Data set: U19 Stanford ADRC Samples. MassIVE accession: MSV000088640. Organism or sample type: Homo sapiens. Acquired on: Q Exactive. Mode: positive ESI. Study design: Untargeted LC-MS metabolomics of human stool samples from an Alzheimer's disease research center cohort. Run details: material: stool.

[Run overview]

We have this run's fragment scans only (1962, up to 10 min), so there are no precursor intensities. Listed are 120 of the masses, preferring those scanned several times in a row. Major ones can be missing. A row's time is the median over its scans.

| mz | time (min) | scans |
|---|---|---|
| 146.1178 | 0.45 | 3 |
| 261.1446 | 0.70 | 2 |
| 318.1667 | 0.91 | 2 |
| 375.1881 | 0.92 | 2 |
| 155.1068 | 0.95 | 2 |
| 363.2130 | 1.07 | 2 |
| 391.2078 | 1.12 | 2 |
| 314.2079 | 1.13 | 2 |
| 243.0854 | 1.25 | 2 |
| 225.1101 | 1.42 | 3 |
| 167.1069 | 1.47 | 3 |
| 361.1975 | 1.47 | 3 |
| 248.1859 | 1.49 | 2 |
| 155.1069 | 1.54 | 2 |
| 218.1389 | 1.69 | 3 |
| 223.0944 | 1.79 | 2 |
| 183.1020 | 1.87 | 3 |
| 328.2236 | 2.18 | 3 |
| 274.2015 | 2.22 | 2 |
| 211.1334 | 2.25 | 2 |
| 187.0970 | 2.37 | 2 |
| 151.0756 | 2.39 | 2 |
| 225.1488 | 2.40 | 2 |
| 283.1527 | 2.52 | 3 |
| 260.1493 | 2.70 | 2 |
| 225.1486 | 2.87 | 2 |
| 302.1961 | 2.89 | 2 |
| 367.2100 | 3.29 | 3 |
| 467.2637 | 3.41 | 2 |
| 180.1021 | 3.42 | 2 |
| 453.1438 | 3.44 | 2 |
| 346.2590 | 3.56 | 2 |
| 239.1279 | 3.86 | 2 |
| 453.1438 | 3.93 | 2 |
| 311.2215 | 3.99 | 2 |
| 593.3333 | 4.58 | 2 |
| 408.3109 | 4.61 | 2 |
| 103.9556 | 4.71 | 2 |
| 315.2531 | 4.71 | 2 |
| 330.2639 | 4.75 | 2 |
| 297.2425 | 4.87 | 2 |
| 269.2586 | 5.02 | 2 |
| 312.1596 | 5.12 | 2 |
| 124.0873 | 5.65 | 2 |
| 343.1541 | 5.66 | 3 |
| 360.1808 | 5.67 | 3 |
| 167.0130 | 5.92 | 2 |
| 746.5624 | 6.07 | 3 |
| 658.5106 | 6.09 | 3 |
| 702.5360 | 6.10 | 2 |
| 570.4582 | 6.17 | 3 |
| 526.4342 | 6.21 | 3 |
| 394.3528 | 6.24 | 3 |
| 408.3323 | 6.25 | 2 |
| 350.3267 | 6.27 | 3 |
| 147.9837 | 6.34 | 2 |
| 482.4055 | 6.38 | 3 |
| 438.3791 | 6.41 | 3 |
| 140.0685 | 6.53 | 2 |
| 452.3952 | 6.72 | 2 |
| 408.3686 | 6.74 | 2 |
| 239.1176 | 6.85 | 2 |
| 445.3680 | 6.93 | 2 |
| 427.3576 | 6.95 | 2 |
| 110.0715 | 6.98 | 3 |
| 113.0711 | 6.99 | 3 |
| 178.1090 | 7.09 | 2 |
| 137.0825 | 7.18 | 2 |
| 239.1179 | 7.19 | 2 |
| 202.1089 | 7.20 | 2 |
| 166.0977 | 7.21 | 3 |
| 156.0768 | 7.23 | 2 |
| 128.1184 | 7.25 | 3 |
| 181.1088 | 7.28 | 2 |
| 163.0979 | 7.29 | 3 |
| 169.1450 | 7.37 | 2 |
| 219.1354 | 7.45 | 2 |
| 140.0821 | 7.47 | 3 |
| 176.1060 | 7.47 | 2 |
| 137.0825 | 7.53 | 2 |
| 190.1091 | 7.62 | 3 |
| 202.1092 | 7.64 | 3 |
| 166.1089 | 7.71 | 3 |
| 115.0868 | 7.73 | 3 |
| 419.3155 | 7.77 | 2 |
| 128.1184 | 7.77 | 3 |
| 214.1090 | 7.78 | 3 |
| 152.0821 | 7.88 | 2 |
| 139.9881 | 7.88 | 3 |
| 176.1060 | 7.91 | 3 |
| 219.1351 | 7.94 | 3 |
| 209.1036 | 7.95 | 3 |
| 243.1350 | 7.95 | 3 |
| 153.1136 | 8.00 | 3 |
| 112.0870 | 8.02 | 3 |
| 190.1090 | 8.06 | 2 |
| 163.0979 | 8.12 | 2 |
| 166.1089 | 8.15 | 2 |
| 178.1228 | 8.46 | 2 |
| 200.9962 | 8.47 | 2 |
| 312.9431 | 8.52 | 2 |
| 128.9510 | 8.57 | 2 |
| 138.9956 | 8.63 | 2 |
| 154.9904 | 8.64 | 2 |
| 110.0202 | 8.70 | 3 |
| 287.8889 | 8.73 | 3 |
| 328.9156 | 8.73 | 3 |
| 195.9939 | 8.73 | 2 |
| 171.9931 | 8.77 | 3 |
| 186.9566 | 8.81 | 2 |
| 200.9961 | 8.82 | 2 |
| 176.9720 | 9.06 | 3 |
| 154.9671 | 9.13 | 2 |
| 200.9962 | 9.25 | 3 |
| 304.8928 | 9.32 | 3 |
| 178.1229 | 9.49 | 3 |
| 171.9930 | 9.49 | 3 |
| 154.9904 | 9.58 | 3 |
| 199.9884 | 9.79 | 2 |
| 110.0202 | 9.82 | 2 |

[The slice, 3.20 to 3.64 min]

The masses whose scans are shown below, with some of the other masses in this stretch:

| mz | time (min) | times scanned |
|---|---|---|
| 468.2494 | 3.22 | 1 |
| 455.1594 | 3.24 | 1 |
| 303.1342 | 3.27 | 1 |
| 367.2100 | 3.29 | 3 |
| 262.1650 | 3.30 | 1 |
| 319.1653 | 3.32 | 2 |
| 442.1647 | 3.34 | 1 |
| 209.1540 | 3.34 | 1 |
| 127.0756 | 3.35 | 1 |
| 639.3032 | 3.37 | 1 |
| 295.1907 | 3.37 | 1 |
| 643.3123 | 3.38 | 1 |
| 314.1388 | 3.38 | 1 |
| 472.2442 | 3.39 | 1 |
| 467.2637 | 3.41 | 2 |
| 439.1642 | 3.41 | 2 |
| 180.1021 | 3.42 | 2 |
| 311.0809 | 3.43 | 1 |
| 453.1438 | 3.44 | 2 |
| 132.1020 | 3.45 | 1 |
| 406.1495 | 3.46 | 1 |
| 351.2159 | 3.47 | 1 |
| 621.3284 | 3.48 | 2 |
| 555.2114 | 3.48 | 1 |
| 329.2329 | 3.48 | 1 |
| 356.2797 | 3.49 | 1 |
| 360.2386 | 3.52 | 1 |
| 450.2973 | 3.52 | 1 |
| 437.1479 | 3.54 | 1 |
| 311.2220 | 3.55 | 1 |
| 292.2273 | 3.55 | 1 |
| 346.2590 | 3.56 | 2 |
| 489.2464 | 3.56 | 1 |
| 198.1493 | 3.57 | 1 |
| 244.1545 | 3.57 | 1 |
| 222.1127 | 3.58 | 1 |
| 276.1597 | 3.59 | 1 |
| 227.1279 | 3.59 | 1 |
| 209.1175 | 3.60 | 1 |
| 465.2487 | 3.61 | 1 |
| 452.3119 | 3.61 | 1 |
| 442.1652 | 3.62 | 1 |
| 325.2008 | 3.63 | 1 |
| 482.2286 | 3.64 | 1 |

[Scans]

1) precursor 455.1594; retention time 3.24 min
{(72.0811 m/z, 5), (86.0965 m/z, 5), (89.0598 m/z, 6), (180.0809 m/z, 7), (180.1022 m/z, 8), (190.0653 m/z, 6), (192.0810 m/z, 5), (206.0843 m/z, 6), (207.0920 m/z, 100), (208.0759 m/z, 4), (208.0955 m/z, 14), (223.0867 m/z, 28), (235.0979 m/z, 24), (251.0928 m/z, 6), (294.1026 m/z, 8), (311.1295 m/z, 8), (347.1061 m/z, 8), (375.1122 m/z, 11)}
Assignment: Ion C22H24ClN6O3+, likely [M+H]+ of C22H23ClN6O3; structure open. Class: Azoles.
Peaks: 375.1122: C20H16ClN6+ | 347.1061: C20H16ClN4+ | 311.1295: C20H15N4+ | 294.1026: C20H12N3+ | 251.0928: C14H11N4O+ | 235.0979: C14H11N4+ | 223.0867: C14H11N2O+ | 208.0759: C14H10NO+ | 207.0920: C14H11N2+ | 192.0810: C14H10N+ | 190.0653: C14H8N+ | 180.0809: C13H10N+ | 86.0965: C5H12N+ | 72.0811: C4H10N+
Structure candidates for C22H23ClN6O3 [M+H]+, most likely first: CC(O)CC(O)c1nc(Cl)c(CO)n1Cc1ccc(-c2ccccc2-c2nn[nH]n2)cc1 (in silico) (0.17) | other (0.83)

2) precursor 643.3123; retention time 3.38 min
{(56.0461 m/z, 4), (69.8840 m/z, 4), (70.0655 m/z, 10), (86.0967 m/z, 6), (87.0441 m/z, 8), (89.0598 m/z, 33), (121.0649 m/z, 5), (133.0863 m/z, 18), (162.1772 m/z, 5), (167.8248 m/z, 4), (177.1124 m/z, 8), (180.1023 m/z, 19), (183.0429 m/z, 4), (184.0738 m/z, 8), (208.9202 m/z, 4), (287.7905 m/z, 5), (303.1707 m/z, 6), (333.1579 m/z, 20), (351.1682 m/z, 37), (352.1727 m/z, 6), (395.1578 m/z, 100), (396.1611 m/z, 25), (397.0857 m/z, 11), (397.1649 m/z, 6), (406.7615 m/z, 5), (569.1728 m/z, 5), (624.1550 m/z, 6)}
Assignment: Tentative composition C34H44N4NaO7+. This ion alone may not settle the call.
Peaks: 351.1682: C19H24N2NaO3+ | 333.1579: C19H22N2NaO2+ | 303.1707: C17H23N2O3+ | 180.1023: C10H14NO2+ | 121.0649: C8H9O+ | 87.0441: C4H7O2+ | 86.0967: C5H12N+ | 70.0655: C4H8N+

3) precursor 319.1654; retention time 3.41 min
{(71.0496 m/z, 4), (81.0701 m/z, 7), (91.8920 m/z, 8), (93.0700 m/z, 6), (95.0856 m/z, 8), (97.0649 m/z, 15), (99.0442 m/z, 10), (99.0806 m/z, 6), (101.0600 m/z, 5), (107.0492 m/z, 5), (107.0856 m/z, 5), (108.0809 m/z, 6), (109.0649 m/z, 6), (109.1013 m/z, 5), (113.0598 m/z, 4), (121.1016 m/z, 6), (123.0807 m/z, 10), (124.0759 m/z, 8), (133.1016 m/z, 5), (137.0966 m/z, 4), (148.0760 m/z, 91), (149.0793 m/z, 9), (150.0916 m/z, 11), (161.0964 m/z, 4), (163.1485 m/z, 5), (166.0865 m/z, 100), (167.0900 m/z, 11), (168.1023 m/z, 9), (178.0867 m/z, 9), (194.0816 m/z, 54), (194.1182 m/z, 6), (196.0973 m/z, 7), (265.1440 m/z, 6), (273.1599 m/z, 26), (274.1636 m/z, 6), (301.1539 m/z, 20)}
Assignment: Ion C17H23N2O4+, likely [M+H]+ of C17H22N2O4; structure open.
Peaks: 273.1599: C16H21N2O2+ (loss of CH2O2) | 265.1440: C15H21O4+ (loss of C2H2N2) | 196.0973: C10H14NO3+ | 194.1182: C11H16NO2+ | 194.0816: C10H12NO3+ | 178.0867: C10H12NO2+ | 168.1023: C9H14NO2+ | 166.0865: C9H12NO2+ | 163.1485: C12H19+ | 161.0964: C11H13O+ | 150.0916: C9H12NO+ | 148.0760: C9H10NO+ | 137.0966: C9H13O+ | 133.1016: C10H13+ | 124.0759: C7H10NO+ | 123.0807: C8H11O+ | 121.1016: C9H13+ | 113.0598: C6H9O2+ | 109.1013: C8H13+ | 109.0649: C7H9O+ | 108.0809: C7H10N+ | 107.0856: C8H11+ | 107.0492: C7H7O+ | 101.0600: C5H9O2+ | 99.0806: C6H11O+ | 99.0442: C5H7O2+ | 97.0649: C6H9O+ | 95.0856: C7H11+ | 93.0700: C7H9+ | 81.0701: C6H9+ | 71.0496: C4H7O+

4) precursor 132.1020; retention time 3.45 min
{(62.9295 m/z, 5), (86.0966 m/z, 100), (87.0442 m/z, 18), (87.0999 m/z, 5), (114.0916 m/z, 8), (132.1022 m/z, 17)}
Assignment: Ion C6H14NO2+, likely [M+H]+ of C6H13NO2; structure open. Class: Carboxylic acids and derivatives.
Peaks: 132.1022: C6H14NO2+ (precursor) | 114.0916: C6H12NO+ (loss of H2O) | 87.0442: C4H7O2+ (loss of C2H7N) | 86.0966: C5H12N+ (loss of CH2O2)
Structure candidates for C6H13NO2 [M+H]+, most likely first: 2-(propylamino)propanoic acid, CCCNC(C)C(=O)O (0.05) | Leucine, CC(C)CC(N)C(=O)O (0.05) | other (0.90)

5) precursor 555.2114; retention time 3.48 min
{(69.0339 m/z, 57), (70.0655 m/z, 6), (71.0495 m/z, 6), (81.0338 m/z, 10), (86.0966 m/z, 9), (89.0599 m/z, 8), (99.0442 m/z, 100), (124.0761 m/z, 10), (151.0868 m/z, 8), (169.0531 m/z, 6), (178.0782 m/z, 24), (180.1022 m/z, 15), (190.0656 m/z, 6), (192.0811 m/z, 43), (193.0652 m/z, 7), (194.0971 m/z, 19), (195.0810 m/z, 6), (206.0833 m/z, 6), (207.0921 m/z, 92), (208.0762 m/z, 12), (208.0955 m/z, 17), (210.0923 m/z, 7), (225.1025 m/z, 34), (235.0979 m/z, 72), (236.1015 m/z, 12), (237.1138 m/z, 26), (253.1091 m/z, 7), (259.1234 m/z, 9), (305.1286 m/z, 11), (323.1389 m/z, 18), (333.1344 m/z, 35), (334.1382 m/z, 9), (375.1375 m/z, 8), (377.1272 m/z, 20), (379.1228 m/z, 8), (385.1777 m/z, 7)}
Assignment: Tentative composition C27H32ClN6O5+.
Peaks: 259.1234: C18H15N2+ | 253.1091: C14H13N4O+ | 237.1138: C14H13N4+ | 235.0979: C14H11N4+ | 225.1025: C14H13N2O+ | 210.0923: C14H12NO+ | 208.0762: C14H10NO+ | 207.0921: C14H11N2+ | 195.0810: C14H11O+ | 194.0971: C14H12N+ | 193.0652: C14H9O+ | 192.0811: C14H10N+ | 190.0656: C14H8N+ | 178.0782: C14H10+• | 169.0531: C8H10ClN2+ | 151.0868: C8H11N2O+ | 124.0761: C7H10NO+ | 99.0442: C5H7O2+ | 86.0966: C5H12N+ | 81.0338: C5H5O+ | 71.0495: C4H7O+ | 70.0655: C4H8N+ | 69.0339: C4H5O+
Structure candidates for C27H31ClN6O5 [M+H]+, most likely first: CCCCc1nc(Cl)c(CO)n1Cc1ccc(-c2ccccc2-c2nnn(C3OCC(O)C(O)C3O)n2)cc1 (in silico) (0.10) | CCCCc1nc(Cl)c(CO)n1Cc1ccc(-c2ccccc2-c2nnnn2C2OCC(O)C(O)C2O)cc1 (in silico) (0.04) | other (0.86)

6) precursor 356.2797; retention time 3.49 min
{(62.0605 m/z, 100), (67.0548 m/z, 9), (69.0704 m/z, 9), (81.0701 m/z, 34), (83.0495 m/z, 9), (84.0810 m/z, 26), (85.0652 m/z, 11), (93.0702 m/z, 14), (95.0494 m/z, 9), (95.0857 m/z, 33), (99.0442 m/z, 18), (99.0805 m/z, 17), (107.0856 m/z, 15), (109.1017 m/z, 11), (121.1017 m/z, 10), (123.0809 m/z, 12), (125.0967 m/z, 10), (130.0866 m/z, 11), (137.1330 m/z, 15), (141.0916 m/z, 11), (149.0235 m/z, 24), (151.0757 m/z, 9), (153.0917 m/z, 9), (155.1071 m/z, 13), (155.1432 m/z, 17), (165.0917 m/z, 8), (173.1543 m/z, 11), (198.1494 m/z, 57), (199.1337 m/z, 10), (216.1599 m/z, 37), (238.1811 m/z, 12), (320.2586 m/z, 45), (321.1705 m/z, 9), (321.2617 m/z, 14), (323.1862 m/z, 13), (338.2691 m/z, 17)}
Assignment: Ion C20H38NO4+, likely [M+H]+ of C20H37NO4; structure open. This scan alone may not settle the call.
Peaks: 338.2691: C20H36NO3+ (loss of H2O) | 320.2586: C20H34NO2+ (loss of 2 H2O) | 238.1811: C14H24NO2+ | 216.1599: C11H22NO3+ | 199.1337: C11H19O3+ | 198.1494: C11H20NO2+ | 173.1543: C10H21O2+ | 165.0917: C10H13O2+ | 155.1432: C10H19O+ | 155.1071: C9H15O2+ | 153.0917: C9H13O2+ | 151.0757: C9H11O2+ | 141.0916: C8H13O2+ | 137.1330: C10H17+ | 130.0866: C6H12NO2+ | 125.0967: C8H13O+ | 123.0809: C8H11O+ | 121.1017: C9H13+ | 109.1017: C8H13+ | 107.0856: C8H11+ | 99.0805: C6H11O+ | 99.0442: C5H7O2+ | 95.0857: C7H11+ | 95.0494: C6H7O+ | 93.0702: C7H9+ | 85.0652: C5H9O+ | 84.0810: C5H10N+ | 83.0495: C5H7O+ | 81.0701: C6H9+ | 69.0704: C5H9+ | 67.0548: C5H7+ | 62.0605: C2H8NO+

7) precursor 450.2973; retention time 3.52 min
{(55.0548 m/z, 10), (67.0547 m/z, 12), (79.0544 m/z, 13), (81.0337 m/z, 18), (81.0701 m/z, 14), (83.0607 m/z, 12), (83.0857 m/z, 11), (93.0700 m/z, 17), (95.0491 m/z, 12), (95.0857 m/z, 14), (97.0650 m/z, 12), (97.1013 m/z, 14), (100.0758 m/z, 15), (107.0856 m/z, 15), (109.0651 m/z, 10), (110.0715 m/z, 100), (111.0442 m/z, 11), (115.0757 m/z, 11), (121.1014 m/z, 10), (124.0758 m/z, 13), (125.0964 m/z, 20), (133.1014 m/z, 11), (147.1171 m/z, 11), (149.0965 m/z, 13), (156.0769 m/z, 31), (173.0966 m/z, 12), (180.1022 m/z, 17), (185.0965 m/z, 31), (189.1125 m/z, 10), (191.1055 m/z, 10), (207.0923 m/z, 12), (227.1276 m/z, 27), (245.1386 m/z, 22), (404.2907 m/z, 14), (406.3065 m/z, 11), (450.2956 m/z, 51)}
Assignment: Tentative composition C24H40N3O5+. This scan alone may not settle the call.
Peaks: 450.2956: C24H40N3O5+ (precursor) | 406.3065: C23H40N3O3+ (loss of CO2) | 404.2907: C23H38N3O3+ (loss of CH2O2) | 245.1386: C12H21O5+ | 227.1276: C12H19O4+ | 207.0923: C14H11N2+ | 189.1125: C9H17O4+ | 185.0965: C13H13O+ | 180.1022: C10H14NO2+ | 173.0966: C12H13O+ | 156.0769: C6H10N3O2+ | 149.0965: C10H13O+ | 147.1171: C11H15+ | 133.1014: C10H13+ | 125.0964: C8H13O+ | 124.0758: C7H10NO+ | 121.1014: C9H13+ | 115.0757: C6H11O2+ | 111.0442: C6H7O2+ | 110.0715: C5H8N3+ | 109.0651: C7H9O+ | 107.0856: C8H11+ | 100.0758: C5H10NO+ | 97.1013: C7H13+ | 97.0650: C6H9O+ | 95.0857: C7H11+ | 95.0491: C6H7O+ | 93.0700: C7H9+ | 83.0857: C6H11+ | 83.0607: C4H7N2+ | 81.0701: C6H9+ | 81.0337: C5H5O+ | 79.0544: C6H7+ | 67.0547: C5H7+ | 55.0548: C4H7+

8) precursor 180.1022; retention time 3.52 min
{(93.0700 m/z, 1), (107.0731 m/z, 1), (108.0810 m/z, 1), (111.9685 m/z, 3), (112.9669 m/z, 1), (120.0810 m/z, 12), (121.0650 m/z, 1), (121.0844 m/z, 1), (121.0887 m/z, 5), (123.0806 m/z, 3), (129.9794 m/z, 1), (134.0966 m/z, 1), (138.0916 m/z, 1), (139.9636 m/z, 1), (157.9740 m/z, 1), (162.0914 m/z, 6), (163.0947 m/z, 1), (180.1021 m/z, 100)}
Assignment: Composition C10H14NO2+; not identified further. Possibly formed in the source.
Peaks: 180.1021: C10H14NO2+ (precursor) | 162.0914: C10H12NO+ (loss of H2O) | 138.0916: C8H12NO+ (loss of C2H2O) | 134.0966: C9H12N+ (loss of CH2O2) | 123.0806: C8H11O+ (loss of C2H3NO) | 121.0887: C8H11N+• | 121.0650: C8H9O+ (loss of C2H5NO) | 120.0810: C8H10N+ (loss of C2H4O2) | 108.0810: C7H10N+ (loss of C3H4O2) | 93.0700: C7H9+ (loss of C3H5NO2)

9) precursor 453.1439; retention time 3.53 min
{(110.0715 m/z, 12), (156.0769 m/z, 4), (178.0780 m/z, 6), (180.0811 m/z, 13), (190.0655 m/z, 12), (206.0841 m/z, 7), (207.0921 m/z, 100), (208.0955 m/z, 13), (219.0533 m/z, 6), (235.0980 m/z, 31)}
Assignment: Composition C22H22ClN6O3+; not identified further.
Peaks: 235.0980: C14H11N4+ | 219.0533: C8H12ClN2O3+ | 207.0921: C14H11N2+ | 190.0655: C14H8N+ | 180.0811: C13H10N+ | 156.0769: C6H10N3O2+ | 110.0715: C5H8N3+

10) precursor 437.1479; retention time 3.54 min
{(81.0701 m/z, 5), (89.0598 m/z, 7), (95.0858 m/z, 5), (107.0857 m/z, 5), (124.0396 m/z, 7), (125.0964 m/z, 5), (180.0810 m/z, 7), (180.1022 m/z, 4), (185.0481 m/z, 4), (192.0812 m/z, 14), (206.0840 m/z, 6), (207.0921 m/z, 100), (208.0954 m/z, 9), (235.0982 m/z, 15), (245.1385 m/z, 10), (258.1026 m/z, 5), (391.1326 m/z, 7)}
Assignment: [M+H]+ of C22H21ClN6O2: Losartan carboxylic acid, CCCCc1nc(Cl)c(C(=O)O)n1Cc1ccc(-c2ccccc2-c2nn[nH]n2)cc1, or an isomer much like it. Class: Azoles.
Peaks: 258.1026: C17H12N3+ | 235.0982: C14H11N4+ | 207.0921: C14H11N2+ | 192.0812: C14H10N+ | 185.0481: C8H10ClN2O+ | 180.0810: C13H10N+ | 125.0964: C8H13O+ | 107.0857: C8H11+ | 95.0858: C7H11+ | 81.0701: C6H9+
Structure candidates for C22H21ClN6O2 [M+H]+, most likely first: Losartan carboxylic acid, CCCCc1nc(Cl)c(C(=O)O)n1Cc1ccc(-c2ccccc2-c2nn[nH]n2)cc1 (0.36) | CC(=O)CCc1nc(Cl)c(CO)n1Cc1ccc(-c2ccccc2-c2nn[nH]n2)cc1 (in silico) (0.03) | other (0.61)

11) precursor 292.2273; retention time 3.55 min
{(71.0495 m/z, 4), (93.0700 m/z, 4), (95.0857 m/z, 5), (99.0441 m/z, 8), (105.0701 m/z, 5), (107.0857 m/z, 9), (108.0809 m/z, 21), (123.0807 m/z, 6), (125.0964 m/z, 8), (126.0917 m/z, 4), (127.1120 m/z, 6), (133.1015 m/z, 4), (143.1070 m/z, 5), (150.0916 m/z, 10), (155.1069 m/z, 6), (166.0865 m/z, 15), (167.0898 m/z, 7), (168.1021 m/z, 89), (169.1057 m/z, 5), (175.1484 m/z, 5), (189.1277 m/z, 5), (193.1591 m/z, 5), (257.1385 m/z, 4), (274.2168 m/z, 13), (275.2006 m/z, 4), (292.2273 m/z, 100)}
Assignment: Composition C18H30NO2+; not identified further.
Peaks: 292.2273: C18H30NO2+ (precursor) | 275.2006: C18H27O2+ (loss of NH3) | 274.2168: C18H28NO+ (loss of H2O) | 193.1591: C13H21O+ (loss of C5H9NO) | 189.1277: C13H17O+ | 175.1484: C13H19+ | 168.1021: C9H14NO2+ | 166.0865: C9H12NO2+ | 155.1069: C9H15O2+ | 150.0916: C9H12NO+ | 143.1070: C8H15O2+ | 133.1015: C10H13+ | 127.1120: C8H15O+ | 126.0917: C7H12NO+ | 125.0964: C8H13O+ | 123.0807: C8H11O+ | 108.0809: C7H10N+ | 107.0857: C8H11+ | 105.0701: C8H9+ | 99.0441: C5H7O2+ | 95.0857: C7H11+ | 93.0700: C7H9+ | 71.0495: C4H7O+

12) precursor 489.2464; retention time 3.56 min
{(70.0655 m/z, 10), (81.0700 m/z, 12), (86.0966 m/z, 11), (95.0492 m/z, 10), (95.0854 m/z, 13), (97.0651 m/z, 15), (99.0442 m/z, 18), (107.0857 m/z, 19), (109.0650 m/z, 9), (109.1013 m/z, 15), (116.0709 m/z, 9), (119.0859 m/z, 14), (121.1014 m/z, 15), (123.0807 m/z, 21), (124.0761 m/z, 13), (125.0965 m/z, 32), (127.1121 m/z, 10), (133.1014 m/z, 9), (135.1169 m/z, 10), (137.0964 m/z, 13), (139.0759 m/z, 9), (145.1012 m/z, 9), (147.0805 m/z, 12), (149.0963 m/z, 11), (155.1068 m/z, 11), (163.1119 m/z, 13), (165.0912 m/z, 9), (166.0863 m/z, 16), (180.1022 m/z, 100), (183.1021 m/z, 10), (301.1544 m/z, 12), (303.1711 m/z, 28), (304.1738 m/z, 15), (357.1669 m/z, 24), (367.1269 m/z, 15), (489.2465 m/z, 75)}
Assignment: Fragments with one fitting formula: 163.1119 C11H15O+, 155.1068 C9H15O2+, 149.0963 C10H13O+, 145.1012 C11H13+, 139.0759 C8H11O2+, 137.0964 C9H13O+, 135.1169 C10H15+, 133.1014 C10H13+, 127.1121 C8H15O+, 125.0965 C8H13O+, 124.0761 C7H10NO+, 123.0807 C8H11O+, 121.1014 C9H13+, 119.0859 C9H11+, 116.0709 C5H10NO2+, 109.1013 C8H13+, 109.0650 C7H9O+, 107.0857 C8H11+, 99.0442 C5H7O2+, 97.0651 C6H9O+, 95.0854 C7H11+, 95.0492 C6H7O+, 86.0966 C5H12N+, 81.0700 C6H9+, 70.0655 C4H8N+.

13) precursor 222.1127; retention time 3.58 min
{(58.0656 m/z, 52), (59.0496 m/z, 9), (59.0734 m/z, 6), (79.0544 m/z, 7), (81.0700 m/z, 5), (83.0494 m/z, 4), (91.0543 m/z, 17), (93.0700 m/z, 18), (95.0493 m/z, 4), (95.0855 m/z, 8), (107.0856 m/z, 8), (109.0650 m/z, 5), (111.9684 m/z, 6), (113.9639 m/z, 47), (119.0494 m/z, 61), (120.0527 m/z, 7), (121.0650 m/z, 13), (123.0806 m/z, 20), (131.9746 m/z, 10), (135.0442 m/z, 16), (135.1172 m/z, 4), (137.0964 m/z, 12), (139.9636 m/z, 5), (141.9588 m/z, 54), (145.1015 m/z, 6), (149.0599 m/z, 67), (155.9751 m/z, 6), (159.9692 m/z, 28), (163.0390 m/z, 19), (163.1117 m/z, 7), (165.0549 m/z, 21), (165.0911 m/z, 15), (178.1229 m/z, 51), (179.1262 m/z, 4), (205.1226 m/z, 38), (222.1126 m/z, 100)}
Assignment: Composition C12H16NO3+; not identified further.
Peaks: 222.1126: C12H16NO3+ (precursor) | 178.1229: C11H16NO+ (loss of CO2) | 165.0911: C10H13O2+ (loss of C2H3NO) | 165.0549: C9H9O3+ (loss of C3H7N) | 163.1117: C11H15O+ (loss of CHNO2) | 163.0390: C9H7O3+ (loss of C3H9N) | 149.0599: C9H9O2+ (loss of C3H7NO) | 145.1015: C11H13+ (loss of CH3NO3) | 137.0964: C9H13O+ (loss of C3H3NO2) | 135.1172: C10H15+ (loss of C2HNO3) | 135.0442: C8H7O2+ (loss of C4H9NO) | 123.0806: C8H11O+ (loss of C4H5NO2) | 121.0650: C8H9O+ | 119.0494: C8H7O+ | 109.0650: C7H9O+ | 107.0856: C8H11+ | 95.0855: C7H11+ | 95.0493: C6H7O+ | 93.0700: C7H9+ | 91.0543: C7H7+ | 83.0494: C5H7O+ | 81.0700: C6H9+ | 79.0544: C6H7+ | 59.0496: C3H7O+ | 58.0656: C3H8N+

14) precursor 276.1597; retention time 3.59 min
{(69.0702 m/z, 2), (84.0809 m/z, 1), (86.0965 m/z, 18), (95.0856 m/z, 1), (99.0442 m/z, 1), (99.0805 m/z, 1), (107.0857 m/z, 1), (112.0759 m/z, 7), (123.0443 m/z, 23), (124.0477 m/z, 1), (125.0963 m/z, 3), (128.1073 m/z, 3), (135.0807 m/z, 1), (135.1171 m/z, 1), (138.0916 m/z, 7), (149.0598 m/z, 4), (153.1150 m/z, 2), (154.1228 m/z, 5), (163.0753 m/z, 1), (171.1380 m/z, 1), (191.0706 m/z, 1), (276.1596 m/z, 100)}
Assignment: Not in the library, but it fragments like Piperanine (O=C(C=CCCc1ccc2c(c1)OCO2)N1CCCCC1) offset by -12.0000 = -C. That gives C16H21NO3 ([M+H]+). The formula is firmer than the structure.
Peaks: 276.1596: C16H22NO3+ (precursor) | 191.0706: C11H11O3+ (loss of C5H11N) | 163.0753: C10H11O2+ | 154.1228: C9H16NO+ | 149.0598: C9H9O2+ | 138.0916: C8H12NO+ | 128.1073: C7H14NO+ | 123.0443: C7H7O2+ | 112.0759: C6H10NO+ | 86.0965: C5H12N+ | 84.0809: C5H10N+ | 69.0702: C5H9+

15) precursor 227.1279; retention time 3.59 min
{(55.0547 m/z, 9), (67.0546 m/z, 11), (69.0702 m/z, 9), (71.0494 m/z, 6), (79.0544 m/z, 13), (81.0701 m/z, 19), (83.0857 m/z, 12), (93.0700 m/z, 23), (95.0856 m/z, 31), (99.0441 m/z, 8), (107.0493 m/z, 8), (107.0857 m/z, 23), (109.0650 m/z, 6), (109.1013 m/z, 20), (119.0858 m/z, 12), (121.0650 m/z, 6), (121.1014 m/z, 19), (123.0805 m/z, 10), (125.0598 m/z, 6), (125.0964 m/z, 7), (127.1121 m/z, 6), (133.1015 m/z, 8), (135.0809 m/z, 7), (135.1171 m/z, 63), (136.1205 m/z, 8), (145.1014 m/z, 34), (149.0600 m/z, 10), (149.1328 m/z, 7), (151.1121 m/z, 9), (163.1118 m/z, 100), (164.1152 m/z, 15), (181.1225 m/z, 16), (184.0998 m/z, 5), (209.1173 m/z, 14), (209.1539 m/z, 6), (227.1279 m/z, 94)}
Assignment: Level 3: related to the [M+H]+ ion of Dihydroactinidiolide, CC1(C)CCCC2(C)OC(=O)C=C12, with +CH2O2 (+46.0055 Da). Likely C12H18O4, observed as [M+H]+. The link is tentative.
Peaks: 227.1279: C12H19O4+ (precursor) | 209.1173: C12H17O3+ (loss of H2O) | 181.1225: C11H17O2+ (loss of CH2O2) | 163.1118: C11H15O+ (loss of CH2O2 + H2O) | 149.0600: C9H9O2+ | 145.1014: C11H13+ | 135.1171: C10H15+ (loss of C2H4O4) | 125.0598: C7H9O2+ | 123.0805: C8H11O+ | 121.1014: C9H13+ | 121.0650: C8H9O+ | 119.0858: C9H11+ | 109.1013: C8H13+ | 109.0650: C7H9O+ | 107.0857: C8H11+ | 107.0493: C7H7O+ | 99.0441: C5H7O2+ | 95.0856: C7H11+ | 93.0700: C7H9+ | 81.0701: C6H9+ | 79.0544: C6H7+ | 69.0702: C5H9+ | 67.0546: C5H7+ | 55.0547: C4H7+

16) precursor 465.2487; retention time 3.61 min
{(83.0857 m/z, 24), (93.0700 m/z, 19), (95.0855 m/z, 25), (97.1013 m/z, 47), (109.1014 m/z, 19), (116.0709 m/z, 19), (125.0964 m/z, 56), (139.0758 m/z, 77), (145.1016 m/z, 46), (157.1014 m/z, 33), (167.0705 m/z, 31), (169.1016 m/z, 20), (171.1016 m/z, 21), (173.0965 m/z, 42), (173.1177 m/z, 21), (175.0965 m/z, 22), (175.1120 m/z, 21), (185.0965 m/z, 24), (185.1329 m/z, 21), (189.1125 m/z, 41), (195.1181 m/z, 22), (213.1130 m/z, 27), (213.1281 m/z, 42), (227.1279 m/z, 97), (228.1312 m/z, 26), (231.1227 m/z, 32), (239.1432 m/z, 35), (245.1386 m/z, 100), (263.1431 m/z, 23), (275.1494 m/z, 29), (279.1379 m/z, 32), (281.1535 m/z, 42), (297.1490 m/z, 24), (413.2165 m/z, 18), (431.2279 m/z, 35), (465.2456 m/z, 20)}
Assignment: Tentative composition C25H37O8+.
Peaks: 465.2456: C25H37O8+ (precursor) | 413.2165: C21H33O8+ (loss of C4H4) | 275.1494: C13H23O6+ | 245.1386: C12H21O5+ | 239.1432: C17H19O+ | 231.1227: C11H19O5+ | 227.1279: C12H19O4+ | 213.1281: C15H17O+ | 213.1130: C11H17O4+ | 195.1181: C15H15+ | 189.1125: C9H17O4+ | 185.1329: C14H17+ | 185.0965: C13H13O+ | 175.1120: C12H15O+ | 175.0965: C8H15O4+ | 173.1177: C9H17O3+ | 173.0965: C12H13O+ | 171.1016: C9H15O3+ | 169.1016: C13H13+ | 167.0705: C9H11O3+ | 157.1014: C12H13+ | 145.1016: C11H13+ | 139.0758: C8H11O2+ | 125.0964: C8H13O+ | 109.1014: C8H13+ | 97.1013: C7H13+ | 95.0855: C7H11+ | 93.0700: C7H9+ | 83.0857: C6H11+

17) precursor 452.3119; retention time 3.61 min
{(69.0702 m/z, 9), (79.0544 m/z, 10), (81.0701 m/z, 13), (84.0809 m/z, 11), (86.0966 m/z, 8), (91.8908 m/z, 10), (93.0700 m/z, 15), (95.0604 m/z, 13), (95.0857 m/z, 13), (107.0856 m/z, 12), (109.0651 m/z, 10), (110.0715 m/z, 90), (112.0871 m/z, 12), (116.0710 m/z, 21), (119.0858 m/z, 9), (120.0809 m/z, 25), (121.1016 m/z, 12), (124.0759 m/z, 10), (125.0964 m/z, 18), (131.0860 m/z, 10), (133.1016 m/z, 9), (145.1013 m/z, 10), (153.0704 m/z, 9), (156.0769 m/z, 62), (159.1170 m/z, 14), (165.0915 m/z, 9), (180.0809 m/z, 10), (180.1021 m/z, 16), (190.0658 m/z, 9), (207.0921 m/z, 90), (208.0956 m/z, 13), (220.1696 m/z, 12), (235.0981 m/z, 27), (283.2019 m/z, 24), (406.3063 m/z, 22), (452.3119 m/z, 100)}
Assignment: Tentative composition C24H42N3O5+.
Peaks: 452.3119: C24H42N3O5+ (precursor) | 406.3063: C23H40N3O3+ (loss of CH2O2) | 283.2019: C15H27N2O3+ | 220.1696: C14H22NO+ | 207.0921: C14H11N2+ | 190.0658: C14H8N+ | 180.1021: C10H14NO2+ | 180.0809: C13H10N+ | 165.0915: C10H13O2+ | 159.1170: C12H15+ | 156.0769: C6H10N3O2+ | 153.0704: C12H9+ | 145.1013: C11H13+ | 133.1016: C10H13+ | 131.0860: C10H11+ | 125.0964: C8H13O+ | 124.0759: C7H10NO+ | 121.1016: C9H13+ | 120.0809: C8H10N+ | 119.0858: C9H11+ | 116.0710: C5H10NO2+ | 112.0871: C5H10N3+ | 110.0715: C5H8N3+ | 109.0651: C7H9O+ | 107.0856: C8H11+ | 95.0857: C7H11+ | 95.0604: C5H7N2+ | 93.0700: C7H9+ | 86.0966: C5H12N+ | 84.0809: C5H10N+ | 81.0701: C6H9+ | 79.0544: C6H7+ | 69.0702: C5H9+
Structure candidates for C24H41N3O5 [M+H]+, most likely first: O=C(O)CCCCCCCCCCCCCCCCC(=O)NC(Cc1cnc[nH]1)C(=O)O (in silico) (0.11) | other (0.89)

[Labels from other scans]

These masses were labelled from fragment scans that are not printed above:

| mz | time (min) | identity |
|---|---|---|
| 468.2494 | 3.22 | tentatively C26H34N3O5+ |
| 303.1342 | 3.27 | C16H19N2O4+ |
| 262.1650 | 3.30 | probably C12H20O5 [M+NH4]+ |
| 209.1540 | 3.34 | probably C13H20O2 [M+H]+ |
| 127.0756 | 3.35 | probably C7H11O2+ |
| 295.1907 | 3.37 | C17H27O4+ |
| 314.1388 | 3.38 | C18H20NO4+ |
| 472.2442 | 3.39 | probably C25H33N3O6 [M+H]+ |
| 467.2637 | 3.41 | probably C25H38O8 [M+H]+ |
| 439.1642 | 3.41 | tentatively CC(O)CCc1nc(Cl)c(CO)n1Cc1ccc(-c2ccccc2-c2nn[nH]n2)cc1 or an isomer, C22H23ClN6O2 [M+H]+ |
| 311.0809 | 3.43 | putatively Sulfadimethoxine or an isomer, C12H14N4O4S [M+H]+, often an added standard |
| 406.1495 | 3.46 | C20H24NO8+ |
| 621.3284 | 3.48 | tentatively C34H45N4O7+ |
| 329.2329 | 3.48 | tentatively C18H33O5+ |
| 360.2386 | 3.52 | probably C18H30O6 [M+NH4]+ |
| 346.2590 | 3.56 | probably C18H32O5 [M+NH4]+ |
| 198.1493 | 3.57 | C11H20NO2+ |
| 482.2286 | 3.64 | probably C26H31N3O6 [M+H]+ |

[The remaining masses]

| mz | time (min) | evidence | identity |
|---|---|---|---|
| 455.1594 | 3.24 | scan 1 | probably C22H23ClN6O3 [M+H]+ |
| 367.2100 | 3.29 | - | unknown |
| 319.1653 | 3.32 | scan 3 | probably C17H22N2O4 [M+H]+ |
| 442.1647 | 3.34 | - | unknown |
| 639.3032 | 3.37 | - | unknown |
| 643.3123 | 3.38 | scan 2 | tentatively C34H44N4NaO7+ |
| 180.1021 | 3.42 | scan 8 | C10H14NO2+ |
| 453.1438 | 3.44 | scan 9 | C22H22ClN6O3+ |
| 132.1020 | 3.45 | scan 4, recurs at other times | probably C6H13NO2 [M+H]+ (perhaps background, or a peak's tail) |
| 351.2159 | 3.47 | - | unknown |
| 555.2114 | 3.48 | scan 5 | tentatively C27H32ClN6O5+ |
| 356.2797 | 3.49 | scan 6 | probably C20H37NO4 [M+H]+ |
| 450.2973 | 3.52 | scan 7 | tentatively C24H40N3O5+ |
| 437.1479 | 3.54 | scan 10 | Losartan carboxylic acid or an isomer, C22H21ClN6O2 [M+H]+ |
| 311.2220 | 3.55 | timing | probably [M+H-H2O]+ of the molecule that gives 346.2590 (C18H32O5) |
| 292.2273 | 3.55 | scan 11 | C18H30NO2+ |
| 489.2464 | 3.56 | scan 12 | unknown |
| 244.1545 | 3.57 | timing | probably [M+NH4]+ of the molecule that gives 227.1279 (C12H18O4) |
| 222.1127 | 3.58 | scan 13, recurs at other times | C12H16NO3+ (perhaps background, or a peak's tail) |
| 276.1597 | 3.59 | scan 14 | probably C16H21NO3 [M+H]+ |
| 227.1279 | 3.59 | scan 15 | probably C12H18O4 [M+H]+ |
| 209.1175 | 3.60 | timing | probably [M+H-H2O]+ of the molecule that gives 227.1279 (C12H18O4) |
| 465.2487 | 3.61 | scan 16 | tentatively C25H37O8+ |
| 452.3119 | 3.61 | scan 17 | tentatively C24H42N3O5+ |
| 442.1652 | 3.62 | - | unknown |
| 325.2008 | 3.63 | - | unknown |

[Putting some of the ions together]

- At 3.56 min, 2 masses probably come from one molecule, C18H32O5: 346.2590 [M+NH4]+ and 311.2220 [M+H-H2O]+.
- At 3.59 min, 3 masses probably come from one molecule, C12H18O4: 227.1279 [M+H]+, 244.1545 [M+NH4]+ and 209.1175 [M+H-H2O]+.